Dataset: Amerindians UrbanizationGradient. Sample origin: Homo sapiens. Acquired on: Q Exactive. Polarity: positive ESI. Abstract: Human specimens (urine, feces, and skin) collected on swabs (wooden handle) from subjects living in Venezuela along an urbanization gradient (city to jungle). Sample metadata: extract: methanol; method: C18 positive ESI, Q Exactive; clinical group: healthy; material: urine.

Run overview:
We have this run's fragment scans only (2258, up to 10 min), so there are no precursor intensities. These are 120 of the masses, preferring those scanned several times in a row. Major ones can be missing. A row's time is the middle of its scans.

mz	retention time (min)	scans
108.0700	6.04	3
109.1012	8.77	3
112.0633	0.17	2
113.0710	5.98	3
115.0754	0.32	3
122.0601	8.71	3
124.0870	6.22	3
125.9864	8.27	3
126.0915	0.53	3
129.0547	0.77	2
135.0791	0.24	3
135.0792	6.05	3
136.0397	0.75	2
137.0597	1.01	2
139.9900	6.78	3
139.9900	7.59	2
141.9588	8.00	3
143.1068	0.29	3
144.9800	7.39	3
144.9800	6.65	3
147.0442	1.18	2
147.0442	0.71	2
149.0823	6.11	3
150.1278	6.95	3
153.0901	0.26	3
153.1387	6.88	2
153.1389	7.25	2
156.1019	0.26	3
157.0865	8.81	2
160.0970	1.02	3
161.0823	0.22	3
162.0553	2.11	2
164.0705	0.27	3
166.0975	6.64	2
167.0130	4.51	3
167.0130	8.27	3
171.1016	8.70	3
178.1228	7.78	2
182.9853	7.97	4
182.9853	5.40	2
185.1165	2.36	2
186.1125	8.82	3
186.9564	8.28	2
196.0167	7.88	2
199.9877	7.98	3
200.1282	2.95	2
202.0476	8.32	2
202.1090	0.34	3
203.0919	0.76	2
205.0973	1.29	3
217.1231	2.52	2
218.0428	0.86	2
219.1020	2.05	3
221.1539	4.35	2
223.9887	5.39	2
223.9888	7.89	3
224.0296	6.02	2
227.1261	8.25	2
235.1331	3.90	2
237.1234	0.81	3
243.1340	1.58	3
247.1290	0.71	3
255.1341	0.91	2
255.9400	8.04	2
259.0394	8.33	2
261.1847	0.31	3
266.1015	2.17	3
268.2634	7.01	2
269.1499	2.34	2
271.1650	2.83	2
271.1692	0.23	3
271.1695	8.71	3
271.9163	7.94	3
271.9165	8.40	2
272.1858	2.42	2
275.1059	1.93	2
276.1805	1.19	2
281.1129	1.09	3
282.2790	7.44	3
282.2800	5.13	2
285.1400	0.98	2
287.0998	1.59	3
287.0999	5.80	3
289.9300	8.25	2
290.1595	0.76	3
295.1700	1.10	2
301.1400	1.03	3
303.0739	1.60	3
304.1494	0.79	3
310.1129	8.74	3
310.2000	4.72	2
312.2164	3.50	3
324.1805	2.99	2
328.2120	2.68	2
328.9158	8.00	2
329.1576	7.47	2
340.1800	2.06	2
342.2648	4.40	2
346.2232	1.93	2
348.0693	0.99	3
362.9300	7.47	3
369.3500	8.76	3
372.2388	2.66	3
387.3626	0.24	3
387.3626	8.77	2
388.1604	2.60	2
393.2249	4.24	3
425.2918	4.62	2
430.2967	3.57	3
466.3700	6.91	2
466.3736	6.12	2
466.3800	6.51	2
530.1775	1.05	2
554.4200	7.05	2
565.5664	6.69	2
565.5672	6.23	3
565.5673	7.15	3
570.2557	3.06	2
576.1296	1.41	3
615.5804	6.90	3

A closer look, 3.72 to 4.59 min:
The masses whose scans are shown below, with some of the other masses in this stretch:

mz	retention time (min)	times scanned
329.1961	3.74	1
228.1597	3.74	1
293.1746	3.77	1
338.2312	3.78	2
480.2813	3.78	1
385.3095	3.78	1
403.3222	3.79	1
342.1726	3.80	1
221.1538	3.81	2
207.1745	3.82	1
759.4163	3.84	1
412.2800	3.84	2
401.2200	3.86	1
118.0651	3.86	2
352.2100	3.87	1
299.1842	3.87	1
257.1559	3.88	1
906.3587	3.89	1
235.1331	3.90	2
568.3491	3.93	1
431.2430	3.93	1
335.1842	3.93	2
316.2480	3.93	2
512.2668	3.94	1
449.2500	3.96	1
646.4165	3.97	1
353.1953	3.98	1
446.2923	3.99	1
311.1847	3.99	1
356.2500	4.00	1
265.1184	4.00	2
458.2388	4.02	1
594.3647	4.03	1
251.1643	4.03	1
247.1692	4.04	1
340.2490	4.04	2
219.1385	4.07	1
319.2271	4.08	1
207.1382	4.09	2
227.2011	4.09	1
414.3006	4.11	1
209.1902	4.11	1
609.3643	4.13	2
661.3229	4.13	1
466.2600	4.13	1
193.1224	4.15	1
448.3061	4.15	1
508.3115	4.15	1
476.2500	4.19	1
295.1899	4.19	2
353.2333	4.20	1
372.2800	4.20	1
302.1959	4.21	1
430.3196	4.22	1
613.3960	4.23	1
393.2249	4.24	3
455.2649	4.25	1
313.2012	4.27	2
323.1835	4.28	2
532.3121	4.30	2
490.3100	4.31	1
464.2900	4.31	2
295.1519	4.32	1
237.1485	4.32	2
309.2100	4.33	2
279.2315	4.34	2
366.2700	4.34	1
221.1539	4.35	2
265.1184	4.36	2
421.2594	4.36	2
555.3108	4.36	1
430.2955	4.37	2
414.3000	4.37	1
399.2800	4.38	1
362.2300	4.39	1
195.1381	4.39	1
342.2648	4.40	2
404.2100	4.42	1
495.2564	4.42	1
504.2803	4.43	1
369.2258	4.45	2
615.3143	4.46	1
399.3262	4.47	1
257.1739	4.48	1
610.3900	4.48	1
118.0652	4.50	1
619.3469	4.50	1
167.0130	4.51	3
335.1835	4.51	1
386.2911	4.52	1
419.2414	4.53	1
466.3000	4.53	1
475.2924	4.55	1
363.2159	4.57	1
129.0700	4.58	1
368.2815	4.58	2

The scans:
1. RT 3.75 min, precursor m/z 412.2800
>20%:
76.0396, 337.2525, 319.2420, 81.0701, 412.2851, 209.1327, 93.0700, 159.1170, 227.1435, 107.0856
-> Small ions: 159.1170 C12H15+, 107.0856 C8H11+, 93.0700 C7H9+, 81.0701 C6H9+, 76.0396 C2H6NO2+.

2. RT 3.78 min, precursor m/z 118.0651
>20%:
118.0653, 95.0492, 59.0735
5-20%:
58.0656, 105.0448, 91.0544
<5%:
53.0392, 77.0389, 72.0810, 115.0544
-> The ion is C8H8N+.

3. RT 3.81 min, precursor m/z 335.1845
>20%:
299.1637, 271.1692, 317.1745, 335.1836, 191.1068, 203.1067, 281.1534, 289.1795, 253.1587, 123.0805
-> The ion is C19H27O5+. Confidence 0.95.
Assigned peaks:
123.0805: C8H11O+
191.1068: C12H15O2+
203.1067: C13H15O2+
253.1587: C18H21O+
271.1692: C18H23O2+
281.1534: C19H21O2+
289.1795: C18H25O3+
299.1637: C19H23O3+
317.1745: C19H25O4+
335.1836: C19H27O5+ (precursor)

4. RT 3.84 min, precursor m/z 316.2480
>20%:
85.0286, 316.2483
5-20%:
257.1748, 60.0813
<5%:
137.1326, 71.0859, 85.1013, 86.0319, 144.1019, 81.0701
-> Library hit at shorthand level: CAR 10:0 | C17H33NO4 | [M+H]+. Branching and the place of the chain on the backbone are not determined. Compound class: acylcarnitine.
Assigned peaks:
60.0813: C3H10N+
71.0859: C5H11+
81.0701: C6H9+
85.0286: C4H5O2+
85.1013: C6H13+
144.1019: C7H14NO2+
257.1748: C14H25O4+
316.2483: C17H34NO4+ (precursor)

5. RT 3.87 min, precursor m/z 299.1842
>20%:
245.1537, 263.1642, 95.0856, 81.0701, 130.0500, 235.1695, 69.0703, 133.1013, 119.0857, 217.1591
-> The ion is C16H27O5+. Confidence 1.00.
Assigned peaks:
69.0703: C5H9+
81.0701: C6H9+
95.0856: C7H11+
119.0857: C9H11+
133.1013: C10H13+
217.1591: C15H21O+
235.1695: C15H23O2+
245.1537: C16H21O2+
263.1642: C16H23O3+

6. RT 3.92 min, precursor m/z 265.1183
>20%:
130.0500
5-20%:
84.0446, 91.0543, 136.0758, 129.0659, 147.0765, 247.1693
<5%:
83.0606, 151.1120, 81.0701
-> Formula C13H16N2O4, ion [M+H]+. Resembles Phenylacetylglutamine (NC(=O)CCC(NC(=O)Cc1ccccc1)C(=O)O) but not peak for peak; possibly an isomer. Compound class: Organic acids and derivatives / Carboxylic acids and derivatives.
Assigned peaks:
83.0606: C4H7N2+
84.0446: C4H6NO+
91.0543: C7H7+
129.0659: C5H9N2O2+
130.0500: C5H8NO3+
136.0758: C8H10NO+
147.0765: C5H11N2O3+

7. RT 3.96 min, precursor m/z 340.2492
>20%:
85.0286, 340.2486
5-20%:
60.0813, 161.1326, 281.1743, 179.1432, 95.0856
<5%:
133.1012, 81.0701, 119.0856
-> CAR 12:2, C19H33NO4, [M+H]+; acylcarnitine by its class-specific fragments.
Assigned peaks:
60.0813: C3H10N+
81.0701: C6H9+
85.0286: C4H5O2+
95.0856: C7H11+
119.0856: C9H11+
133.1012: C10H13+
161.1326: C12H17+
179.1432: C12H19O+
281.1743: C16H25O4+
340.2486: C19H34NO4+ (precursor)

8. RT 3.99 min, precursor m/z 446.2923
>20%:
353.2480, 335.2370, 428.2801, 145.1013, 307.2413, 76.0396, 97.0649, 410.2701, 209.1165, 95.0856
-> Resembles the [M+H-H2O]+ spectrum of glycohyocholic acid (CC(CCC(=O)NCC(=O)O)C1CCC2C3C(O)C(O)C4CC(O)CCC4(C)C3CCC12C, m/z 448.3057); the precursor differs by -H2. Ion formula C26H40NO5+. The link is tentative.
Assigned peaks:
76.0396: C2H6NO2+
95.0856: C7H11+
145.1013: C11H13+
307.2413: C23H31+
335.2370: C24H31O+
353.2480: C24H33O2+
410.2701: C26H36NO3+
428.2801: C26H38NO4+

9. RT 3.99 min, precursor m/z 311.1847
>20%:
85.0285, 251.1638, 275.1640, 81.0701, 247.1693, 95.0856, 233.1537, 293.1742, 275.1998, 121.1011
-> Best ion formula, uncertain: C17H27O5+. A better scan would help confirm this. Confidence 0.85.
Assigned peaks:
81.0701: C6H9+
85.0285: C4H5O2+
95.0856: C7H11+
121.1011: C9H13+
233.1537: C15H21O2+
247.1693: C16H23O2+
251.1638: C15H23O3+
275.1640: C17H23O3+
293.1742: C17H25O4+

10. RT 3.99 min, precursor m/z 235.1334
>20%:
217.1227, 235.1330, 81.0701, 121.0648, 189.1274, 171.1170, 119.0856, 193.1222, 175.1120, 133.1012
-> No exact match. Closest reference: parthenolide, C=C1C(=O)OC2C1CCC(C)=CCCC1(C)OC21 ([M+H]+ 249.1485), shifted by -14.0157 (-CH2). So [M+H]+ of C14H18O3. The scaffold is a hypothesis.
Assigned peaks:
81.0701: C6H9+
119.0856: C9H11+
121.0648: C8H9O+
133.1012: C10H13+
171.1170: C13H15+
175.1120: C12H15O+
189.1274: C13H17O+
217.1227: C14H17O2+
235.1330: C14H19O3+ (precursor)

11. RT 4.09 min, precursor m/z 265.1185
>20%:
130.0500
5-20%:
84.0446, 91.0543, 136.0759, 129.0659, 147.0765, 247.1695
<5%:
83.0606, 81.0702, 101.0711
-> Phenylacetylglutamine, C13H16N2O4, [M+H]+, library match (level 2). SMILES NC(=O)CCC(NC(=O)Cc1ccccc1)C(=O)O. Compound class: Carboxylic acids and derivatives.
Assigned peaks:
83.0606: C4H7N2+
84.0446: C4H6NO+
91.0543: C7H7+ benzyl/tropylium
101.0711: C4H9N2O+
129.0659: C5H9N2O2+
130.0500: C5H8NO3+ (*C(CCC(N)=O)C(=O)O)
136.0759: C8H10NO+ (*NC(=O)Cc1ccccc1)
147.0765: C5H11N2O3+ (*NC(CCC(N)=O)C(=O)O)

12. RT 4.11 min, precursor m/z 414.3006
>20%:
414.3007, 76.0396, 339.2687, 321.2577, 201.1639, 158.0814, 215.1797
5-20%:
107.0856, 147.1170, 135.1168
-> The ion is C26H40NO3+. Confidence 1.00. Class: Steroids and steroid derivatives.
Assigned peaks:
76.0396: C2H6NO2+
107.0856: C8H11+
135.1168: C10H15+
147.1170: C11H15+
158.0814: C7H12NO3+
201.1639: C15H21+
215.1797: C16H23+
321.2577: C24H33+
339.2687: C24H35O+
414.3007: C26H40NO3+ (precursor)

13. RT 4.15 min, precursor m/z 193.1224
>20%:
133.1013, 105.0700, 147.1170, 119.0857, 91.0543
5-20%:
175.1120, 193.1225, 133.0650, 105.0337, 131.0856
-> The ion is C12H17O2+. Confidence 1.00.
Assigned peaks:
91.0543: C7H7+
105.0337: C7H5O+
105.0700: C8H9+
119.0857: C9H11+
131.0856: C10H11+
133.0650: C9H9O+
133.1013: C10H13+
147.1170: C11H15+
175.1120: C12H15O+
193.1225: C12H17O2+ (precursor)

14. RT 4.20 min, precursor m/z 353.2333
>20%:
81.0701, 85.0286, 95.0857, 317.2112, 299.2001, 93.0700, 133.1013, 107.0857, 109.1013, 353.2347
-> Level 3: related to the [M+H-H2O]+ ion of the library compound, CC1CCC2(CO)C(C(=O)O)=CCCC2C1(C)CCC(CO)CCO, with +O (+15.9949 Da). That gives C20H33O5+. The formula is firmer than the structure.
Assigned peaks:
81.0701: C6H9+
93.0700: C7H9+
95.0857: C7H11+
107.0857: C8H11+
109.1013: C8H13+
133.1013: C10H13+
299.2001: C20H27O2+
317.2112: C20H29O3+
353.2347: C20H33O5+ (precursor)

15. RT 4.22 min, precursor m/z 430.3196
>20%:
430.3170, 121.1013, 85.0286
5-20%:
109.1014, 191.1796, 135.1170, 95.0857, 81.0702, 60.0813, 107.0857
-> Ion C23H44NO6+, likely [M+H]+ of C23H43NO6; structure open. Confidence 0.90. Class: Fatty Acyls.
Assigned peaks:
60.0813: C3H10N+
81.0702: C6H9+
85.0286: C4H5O2+
95.0857: C7H11+
107.0857: C8H11+
109.1014: C8H13+
121.1013: C9H13+
135.1170: C10H15+
191.1796: C14H23+
430.3170: C23H44NO6+ (precursor)

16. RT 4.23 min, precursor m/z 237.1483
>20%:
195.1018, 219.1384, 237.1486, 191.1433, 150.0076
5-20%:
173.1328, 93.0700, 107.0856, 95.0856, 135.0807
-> Ion C14H21O3+, likely [M+H]+ of C14H20O3; structure open. Confidence 0.71.
Assigned peaks:
93.0700: C7H9+
95.0856: C7H11+
107.0856: C8H11+
135.0807: C9H11O+
173.1328: C13H17+
191.1433: C13H19O+
195.1018: C11H15O3+
219.1384: C14H19O2+
237.1486: C14H21O3+ (precursor)

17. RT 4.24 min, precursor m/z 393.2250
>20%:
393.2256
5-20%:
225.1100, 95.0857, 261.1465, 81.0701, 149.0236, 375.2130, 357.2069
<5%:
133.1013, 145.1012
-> Ion C20H34NaO6+, likely [M+Na]+ of C20H34O6; structure open. Confidence 0.94.
Assigned peaks:
81.0701: C6H9+
95.0857: C7H11+
133.1013: C10H13+
145.1012: C11H13+
149.0236: C8H5O3+
225.1100: C10H18NaO4+
261.1465: C14H22NaO3+
375.2130: C20H32NaO5+
393.2256: C20H34NaO6+ (precursor)

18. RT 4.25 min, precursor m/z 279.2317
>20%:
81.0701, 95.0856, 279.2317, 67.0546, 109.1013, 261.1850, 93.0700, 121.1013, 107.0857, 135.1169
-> The ion is C18H31O2+. Confidence 1.00. Class: Fatty Acyls.
Assigned peaks:
67.0546: C5H7+
81.0701: C6H9+
93.0700: C7H9+
95.0856: C7H11+
107.0857: C8H11+
109.1013: C8H13+
121.1013: C9H13+
135.1169: C10H15+
279.2317: C18H31O2+ (precursor)

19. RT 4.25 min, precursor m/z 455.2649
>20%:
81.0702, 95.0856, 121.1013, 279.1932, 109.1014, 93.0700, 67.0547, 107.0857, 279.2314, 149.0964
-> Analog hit: FA 18:2;O3 | [M+H-2H2O]+ | delta +162.0528 | +C6H10O5. Ion formula C24H39O8+. The link is tentative.
Assigned peaks:
67.0547: C5H7+
81.0702: C6H9+
93.0700: C7H9+
95.0856: C7H11+
107.0857: C8H11+
109.1014: C8H13+
121.1013: C9H13+
149.0964: C10H13O+

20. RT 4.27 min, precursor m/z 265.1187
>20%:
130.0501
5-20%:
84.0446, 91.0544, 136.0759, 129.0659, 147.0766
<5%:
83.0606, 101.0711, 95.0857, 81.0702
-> Putatively Phenylacetylglutamine (C13H16N2O4, [M+H]+): NC(=O)CCC(NC(=O)Cc1ccccc1)C(=O)O. Belongs to Organic acids and derivatives / Carboxylic acids and derivatives.
Assigned peaks:
83.0606: C4H7N2+
84.0446: C4H6NO+
91.0544: C7H7+ benzyl/tropylium
101.0711: C4H9N2O+
129.0659: C5H9N2O2+
130.0501: C5H8NO3+ (*C(CCC(N)=O)C(=O)O)
136.0759: C8H10NO+ (*NC(=O)Cc1ccccc1)
147.0766: C5H11N2O3+ (*NC(CCC(N)=O)C(=O)O)

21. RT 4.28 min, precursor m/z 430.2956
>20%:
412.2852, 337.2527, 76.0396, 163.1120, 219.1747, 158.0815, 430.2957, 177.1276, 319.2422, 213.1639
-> The ion is C26H40NO4+. Confidence 1.00. Class: Steroids and steroid derivatives.
Assigned peaks:
76.0396: C2H6NO2+
158.0815: C7H12NO3+
163.1120: C11H15O+
177.1276: C12H17O+
213.1639: C16H21+
219.1747: C15H23O+
319.2422: C24H31+
337.2527: C24H33O+
412.2852: C26H38NO3+
430.2957: C26H40NO4+ (precursor)

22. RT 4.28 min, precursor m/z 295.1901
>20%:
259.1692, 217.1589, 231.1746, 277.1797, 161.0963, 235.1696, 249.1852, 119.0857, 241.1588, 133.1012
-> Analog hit: Isolactarorufin | CC1(C)CC2C(C1)C(C)(O)C13CC1(COC3=O)C2O | [M+H]+ | delta +28.0313 | +C2H4. So [M+H]+ of C17H26O4. The formula is firmer than the structure.
Assigned peaks:
119.0857: C9H11+
133.1012: C10H13+
161.0963: C11H13O+
217.1589: C15H21O+
231.1746: C16H23O+
241.1588: C17H21O+
249.1852: C16H25O2+
259.1692: C17H23O2+
277.1797: C17H25O3+

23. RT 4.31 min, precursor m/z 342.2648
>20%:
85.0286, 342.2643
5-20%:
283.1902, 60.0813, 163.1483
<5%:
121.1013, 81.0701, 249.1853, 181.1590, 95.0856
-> CAR 12:1, C19H35NO4, [M+H]+; acylcarnitine by its class-specific fragments.
Assigned peaks:
60.0813: C3H10N+
81.0701: C6H9+
85.0286: C4H5O2+
121.1013: C9H13+
163.1483: C12H19+
249.1853: C16H25O2+
283.1902: C16H27O4+
342.2643: C19H36NO4+ (precursor)

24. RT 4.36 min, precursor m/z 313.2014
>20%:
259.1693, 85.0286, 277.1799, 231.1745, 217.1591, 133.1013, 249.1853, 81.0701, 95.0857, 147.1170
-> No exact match. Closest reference: FA 18:2;O3 ([M+H-H2O]+ 311.2217), shifted by +1.9793 (+O -CH2). Ion formula C17H29O5+. The formula is firmer than the structure.
Assigned peaks:
81.0701: C6H9+
85.0286: C4H5O2+
95.0857: C7H11+
133.1013: C10H13+
147.1170: C11H15+
231.1745: C16H23O+
259.1693: C17H23O2+
277.1799: C17H25O3+

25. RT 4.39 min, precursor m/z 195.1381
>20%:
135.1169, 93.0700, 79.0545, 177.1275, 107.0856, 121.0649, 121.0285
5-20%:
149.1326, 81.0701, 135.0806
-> The ion is C12H19O2+. Confidence 1.00.
Assigned peaks:
79.0545: C6H7+
81.0701: C6H9+
93.0700: C7H9+
107.0856: C8H11+
121.0649: C8H9O+
135.0806: C9H11O+
135.1169: C10H15+
149.1326: C11H17+
177.1275: C12H17O+

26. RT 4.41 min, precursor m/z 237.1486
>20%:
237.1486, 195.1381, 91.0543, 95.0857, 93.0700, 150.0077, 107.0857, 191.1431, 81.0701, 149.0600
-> The ion is C14H21O3+. Confidence 1.00.
Assigned peaks:
81.0701: C6H9+
91.0543: C7H7+
93.0700: C7H9+
95.0857: C7H11+
107.0857: C8H11+
149.0600: C9H9O2+
191.1431: C13H19O+
195.1381: C12H19O2+
237.1486: C14H21O3+ (precursor)

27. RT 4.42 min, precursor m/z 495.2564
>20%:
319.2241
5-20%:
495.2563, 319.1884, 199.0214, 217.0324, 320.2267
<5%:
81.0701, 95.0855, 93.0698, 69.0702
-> Ion C24H40NaO9+, likely [M+Na]+ of C24H40O9; structure open. Confidence 0.96.
Assigned peaks:
81.0701: C6H9+
95.0855: C7H11+
199.0214: C6H8NaO6+
217.0324: C6H10NaO7+
319.1884: C17H28NaO4+
319.2241: C18H32NaO3+
495.2563: C24H40NaO9+ (precursor)

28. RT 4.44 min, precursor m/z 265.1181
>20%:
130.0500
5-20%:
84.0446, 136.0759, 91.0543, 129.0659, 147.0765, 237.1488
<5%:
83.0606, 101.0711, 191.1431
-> Phenylacetylglutamine, C13H16N2O4, [M+H]+, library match (level 2). SMILES NC(=O)CCC(NC(=O)Cc1ccccc1)C(=O)O. Belongs to Carboxylic acids and derivatives.
Assigned peaks:
83.0606: C4H7N2+
84.0446: C4H6NO+
91.0543: C7H7+ benzyl/tropylium
101.0711: C4H9N2O+
129.0659: C5H9N2O2+
130.0500: C5H8NO3+ (*C(CCC(N)=O)C(=O)O)
136.0759: C8H10NO+ (*NC(=O)Cc1ccccc1)
147.0765: C5H11N2O3+ (*NC(CCC(N)=O)C(=O)O)

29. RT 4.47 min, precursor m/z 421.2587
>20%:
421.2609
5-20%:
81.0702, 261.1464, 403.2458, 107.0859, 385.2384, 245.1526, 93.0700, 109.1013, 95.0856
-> Best ion formula, uncertain: C24H37O6+. Confidence 0.76.
Assigned peaks:
81.0702: C6H9+
93.0700: C7H9+
95.0856: C7H11+
107.0859: C8H11+
109.1013: C8H13+
245.1526: C16H21O2+
385.2384: C24H33O4+
421.2609: C24H37O6+ (precursor)

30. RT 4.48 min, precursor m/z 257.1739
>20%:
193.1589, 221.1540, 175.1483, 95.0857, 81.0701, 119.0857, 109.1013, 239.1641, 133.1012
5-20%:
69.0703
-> Ion C14H25O4+, likely [M+H]+ of C14H24O4; structure open. Confidence 0.94. Class: Fatty Acyls.
Assigned peaks:
69.0703: C5H9+
81.0701: C6H9+
95.0857: C7H11+
109.1013: C8H13+
119.0857: C9H11+
133.1012: C10H13+
175.1483: C13H19+
193.1589: C13H21O+
221.1540: C14H21O2+
239.1641: C14H23O3+

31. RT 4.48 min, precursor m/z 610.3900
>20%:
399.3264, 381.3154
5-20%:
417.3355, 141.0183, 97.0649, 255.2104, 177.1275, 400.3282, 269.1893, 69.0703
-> Small ions: 69.0703 C5H9+. Candidate ion formulas, none certain: C33H57NO7P+ 0.14.

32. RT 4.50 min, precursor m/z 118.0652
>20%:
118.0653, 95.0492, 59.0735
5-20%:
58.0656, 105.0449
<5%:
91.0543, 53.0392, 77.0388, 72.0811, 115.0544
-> The ion is C8H8N+.

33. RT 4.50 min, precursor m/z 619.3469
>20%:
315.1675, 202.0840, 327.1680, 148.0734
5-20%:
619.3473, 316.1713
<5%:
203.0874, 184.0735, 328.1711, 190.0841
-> [M+Na]+ of C33H48N4O6, probably Stercobilinogen, CCC1C(=O)NC(Cc2[nH]c(Cc3[nH]c(CC4NC(=O)C(C)C4CC)c(C)c3CCC(=O)O)c(CCC(=O)O)c2C)C1C. Confidence 0.77.
Assigned peaks:
148.0734: C7H11NNaO+
202.0840: C10H13NNaO2+
619.3473: C33H48N4NaO6+ (precursor)
Possible structures for C33H48N4O6 [M+Na]+ (probability):
Stercobilinogen, CCC1C(=O)NC(Cc2[nH]c(Cc3[nH]c(CC4NC(=O)C(C)C4CC)c(C)c3CCC(=O)O)c(CCC(=O)O)c2C)C1C (0.77)
other (0.23)

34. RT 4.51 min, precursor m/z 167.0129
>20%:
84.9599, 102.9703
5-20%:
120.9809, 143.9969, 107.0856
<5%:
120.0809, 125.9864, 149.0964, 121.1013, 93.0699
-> Likely inorganic or metal-containing ion. Confidence 0.80.

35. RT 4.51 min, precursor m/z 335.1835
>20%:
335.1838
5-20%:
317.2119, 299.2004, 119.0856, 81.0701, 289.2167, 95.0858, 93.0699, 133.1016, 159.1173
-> Ion C17H28NaO5+, likely [M+Na]+ of C17H28O5; structure open. A better scan would help confirm this. Confidence 0.84.
Assigned peaks:
81.0701: C6H9+
93.0699: C7H9+
95.0858: C7H11+
119.0856: C9H11+
133.1016: C10H13+
159.1173: C12H15+
335.1838: C17H28NaO5+ (precursor)

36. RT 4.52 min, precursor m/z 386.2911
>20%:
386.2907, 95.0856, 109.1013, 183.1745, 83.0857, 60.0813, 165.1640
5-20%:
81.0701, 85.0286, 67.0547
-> Ion C21H40NO5+, likely [M+H]+ of C21H39NO5; structure open. Confidence 0.84.
Assigned peaks:
60.0813: C3H10N+
67.0547: C5H7+
81.0701: C6H9+
83.0857: C6H11+
85.0286: C4H5O2+
95.0856: C7H11+
109.1013: C8H13+
165.1640: C12H21+
183.1745: C12H23O+
386.2907: C21H40NO5+ (precursor)

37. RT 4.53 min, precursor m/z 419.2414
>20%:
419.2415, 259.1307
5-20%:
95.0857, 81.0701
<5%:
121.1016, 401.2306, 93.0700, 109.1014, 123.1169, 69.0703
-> Best ion formula, uncertain: C22H36NaO6+. A better scan would help confirm this. Confidence 0.77.
Assigned peaks:
69.0703: C5H9+
81.0701: C6H9+
93.0700: C7H9+
95.0857: C7H11+
109.1014: C8H13+
121.1016: C9H13+
123.1169: C9H15+
259.1307: C14H20NaO3+
401.2306: C22H34NaO5+
419.2415: C22H36NaO6+ (precursor)

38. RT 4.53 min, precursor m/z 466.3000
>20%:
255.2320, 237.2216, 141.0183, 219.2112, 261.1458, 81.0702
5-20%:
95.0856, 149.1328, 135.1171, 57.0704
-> Ion C22H44NO9+, likely [M+NH4]+ of C22H40O9; structure open. Confidence 0.77.
Assigned peaks:
57.0704: C4H9+
81.0702: C6H9+
95.0856: C7H11+
135.1171: C10H15+
141.0183: C6H5O4+
149.1328: C11H17+
219.2112: C16H27+
237.2216: C16H29O+
255.2320: C16H31O2+

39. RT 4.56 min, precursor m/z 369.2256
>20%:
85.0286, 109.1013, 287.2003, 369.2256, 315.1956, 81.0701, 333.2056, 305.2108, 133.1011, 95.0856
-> Best ion formula, uncertain: C20H33O6+. This ion alone may not settle the call. Confidence 0.81.
Assigned peaks:
81.0701: C6H9+
85.0286: C4H5O2+
95.0856: C7H11+
109.1013: C8H13+
133.1011: C10H13+
287.2003: C19H27O2+
305.2108: C19H29O3+
315.1956: C20H27O3+
333.2056: C20H29O4+
369.2256: C20H33O6+ (precursor)

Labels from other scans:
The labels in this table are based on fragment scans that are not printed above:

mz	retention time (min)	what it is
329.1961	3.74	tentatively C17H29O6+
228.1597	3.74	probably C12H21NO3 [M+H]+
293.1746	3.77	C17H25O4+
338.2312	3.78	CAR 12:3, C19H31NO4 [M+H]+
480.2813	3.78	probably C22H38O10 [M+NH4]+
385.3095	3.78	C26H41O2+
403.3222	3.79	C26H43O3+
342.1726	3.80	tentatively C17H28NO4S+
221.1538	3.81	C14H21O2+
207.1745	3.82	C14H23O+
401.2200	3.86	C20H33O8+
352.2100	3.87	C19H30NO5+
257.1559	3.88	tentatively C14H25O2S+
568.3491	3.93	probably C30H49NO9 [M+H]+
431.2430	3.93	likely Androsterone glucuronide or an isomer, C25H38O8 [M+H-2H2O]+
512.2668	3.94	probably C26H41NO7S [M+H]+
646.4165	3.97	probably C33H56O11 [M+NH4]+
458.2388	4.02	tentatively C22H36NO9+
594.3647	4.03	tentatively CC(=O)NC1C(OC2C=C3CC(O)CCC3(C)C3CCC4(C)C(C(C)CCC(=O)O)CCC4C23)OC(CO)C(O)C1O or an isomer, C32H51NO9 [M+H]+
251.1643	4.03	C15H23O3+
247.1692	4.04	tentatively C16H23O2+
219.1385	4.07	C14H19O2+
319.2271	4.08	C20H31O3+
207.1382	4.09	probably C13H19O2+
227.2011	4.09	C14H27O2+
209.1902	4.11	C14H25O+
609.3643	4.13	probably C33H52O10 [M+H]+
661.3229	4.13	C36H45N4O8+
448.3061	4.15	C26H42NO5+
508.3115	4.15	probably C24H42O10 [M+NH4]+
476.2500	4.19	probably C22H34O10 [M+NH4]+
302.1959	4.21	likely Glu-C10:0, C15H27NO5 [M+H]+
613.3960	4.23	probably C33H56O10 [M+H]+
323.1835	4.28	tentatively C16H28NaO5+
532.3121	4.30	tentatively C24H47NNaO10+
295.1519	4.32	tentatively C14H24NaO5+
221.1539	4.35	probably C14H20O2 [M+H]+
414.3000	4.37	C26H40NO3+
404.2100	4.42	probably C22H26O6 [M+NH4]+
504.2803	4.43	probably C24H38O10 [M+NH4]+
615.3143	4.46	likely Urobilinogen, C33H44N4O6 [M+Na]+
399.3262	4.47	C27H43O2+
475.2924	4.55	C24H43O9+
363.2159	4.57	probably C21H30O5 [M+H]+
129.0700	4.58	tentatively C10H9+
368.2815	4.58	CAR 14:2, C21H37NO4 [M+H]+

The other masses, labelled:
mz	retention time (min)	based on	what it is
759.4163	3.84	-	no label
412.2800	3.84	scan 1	no label
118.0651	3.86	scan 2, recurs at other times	probably C8H8N+ (perhaps background, or a peak's tail)
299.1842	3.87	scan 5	C16H27O5+
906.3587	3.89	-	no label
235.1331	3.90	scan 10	probably C14H18O3 [M+H]+
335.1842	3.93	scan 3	C19H27O5+
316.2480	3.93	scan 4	putatively CAR 10:0, C17H33NO4 [M+H]+
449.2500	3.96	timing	probably [M+H-H2O]+ of the molecule that gives 431.2430 (likely Androsterone glucuronide or an isomer)
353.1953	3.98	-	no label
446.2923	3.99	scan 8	C26H40NO5+
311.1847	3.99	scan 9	tentatively C17H27O5+
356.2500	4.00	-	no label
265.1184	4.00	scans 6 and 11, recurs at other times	putatively Phenylacetylglutamine, C13H16N2O4 [M+H]+ (perhaps background, or a peak's tail)
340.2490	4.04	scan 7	CAR 12:2, C19H33NO4 [M+H]+
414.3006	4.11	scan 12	C26H40NO3+
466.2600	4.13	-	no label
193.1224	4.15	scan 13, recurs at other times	C12H17O2+ (perhaps background, or a peak's tail)
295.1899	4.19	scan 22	probably C17H26O4 [M+H]+
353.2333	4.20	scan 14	C20H33O5+
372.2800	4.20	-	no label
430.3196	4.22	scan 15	probably C23H43NO6 [M+H]+
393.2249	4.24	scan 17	probably C20H34O6 [M+Na]+
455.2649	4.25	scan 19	C24H39O8+
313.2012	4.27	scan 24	C17H29O5+
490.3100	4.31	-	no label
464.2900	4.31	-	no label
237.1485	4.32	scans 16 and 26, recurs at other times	probably C14H20O3 [M+H]+ (perhaps background, or a peak's tail)
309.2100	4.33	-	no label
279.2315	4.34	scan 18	C18H31O2+
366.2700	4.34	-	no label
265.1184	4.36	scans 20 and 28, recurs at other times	putatively Phenylacetylglutamine, C13H16N2O4 [M+H]+ (perhaps background, or a peak's tail)
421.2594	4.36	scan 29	tentatively C24H37O6+
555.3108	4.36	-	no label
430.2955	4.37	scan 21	C26H40NO4+
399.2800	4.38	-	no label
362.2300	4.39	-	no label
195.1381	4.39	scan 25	C12H19O2+
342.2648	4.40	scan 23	CAR 12:1, C19H35NO4 [M+H]+
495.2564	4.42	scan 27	probably C24H40O9 [M+Na]+
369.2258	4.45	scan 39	tentatively C20H33O6+
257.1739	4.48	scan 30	probably C14H24O4 [M+H]+
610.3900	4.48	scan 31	no label
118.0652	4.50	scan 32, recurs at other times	probably C8H8N+ (perhaps background, or a peak's tail)
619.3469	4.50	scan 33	likely Stercobilinogen, C33H48N4O6 [M+Na]+
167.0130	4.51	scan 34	probably an inorganic or metal-containing ion
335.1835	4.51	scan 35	probably C17H28O5 [M+Na]+
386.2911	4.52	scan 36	probably C21H39NO5 [M+H]+
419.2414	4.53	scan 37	tentatively C22H36NaO6+
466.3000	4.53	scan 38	probably C22H40O9 [M+NH4]+

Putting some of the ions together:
- At 3.93 min, 2 masses probably come from one molecule, likely Androsterone glucuronide or an isomer (C25H38O8): 431.2430 [M+H-2H2O]+ and 449.2500 [M+H-H2O]+.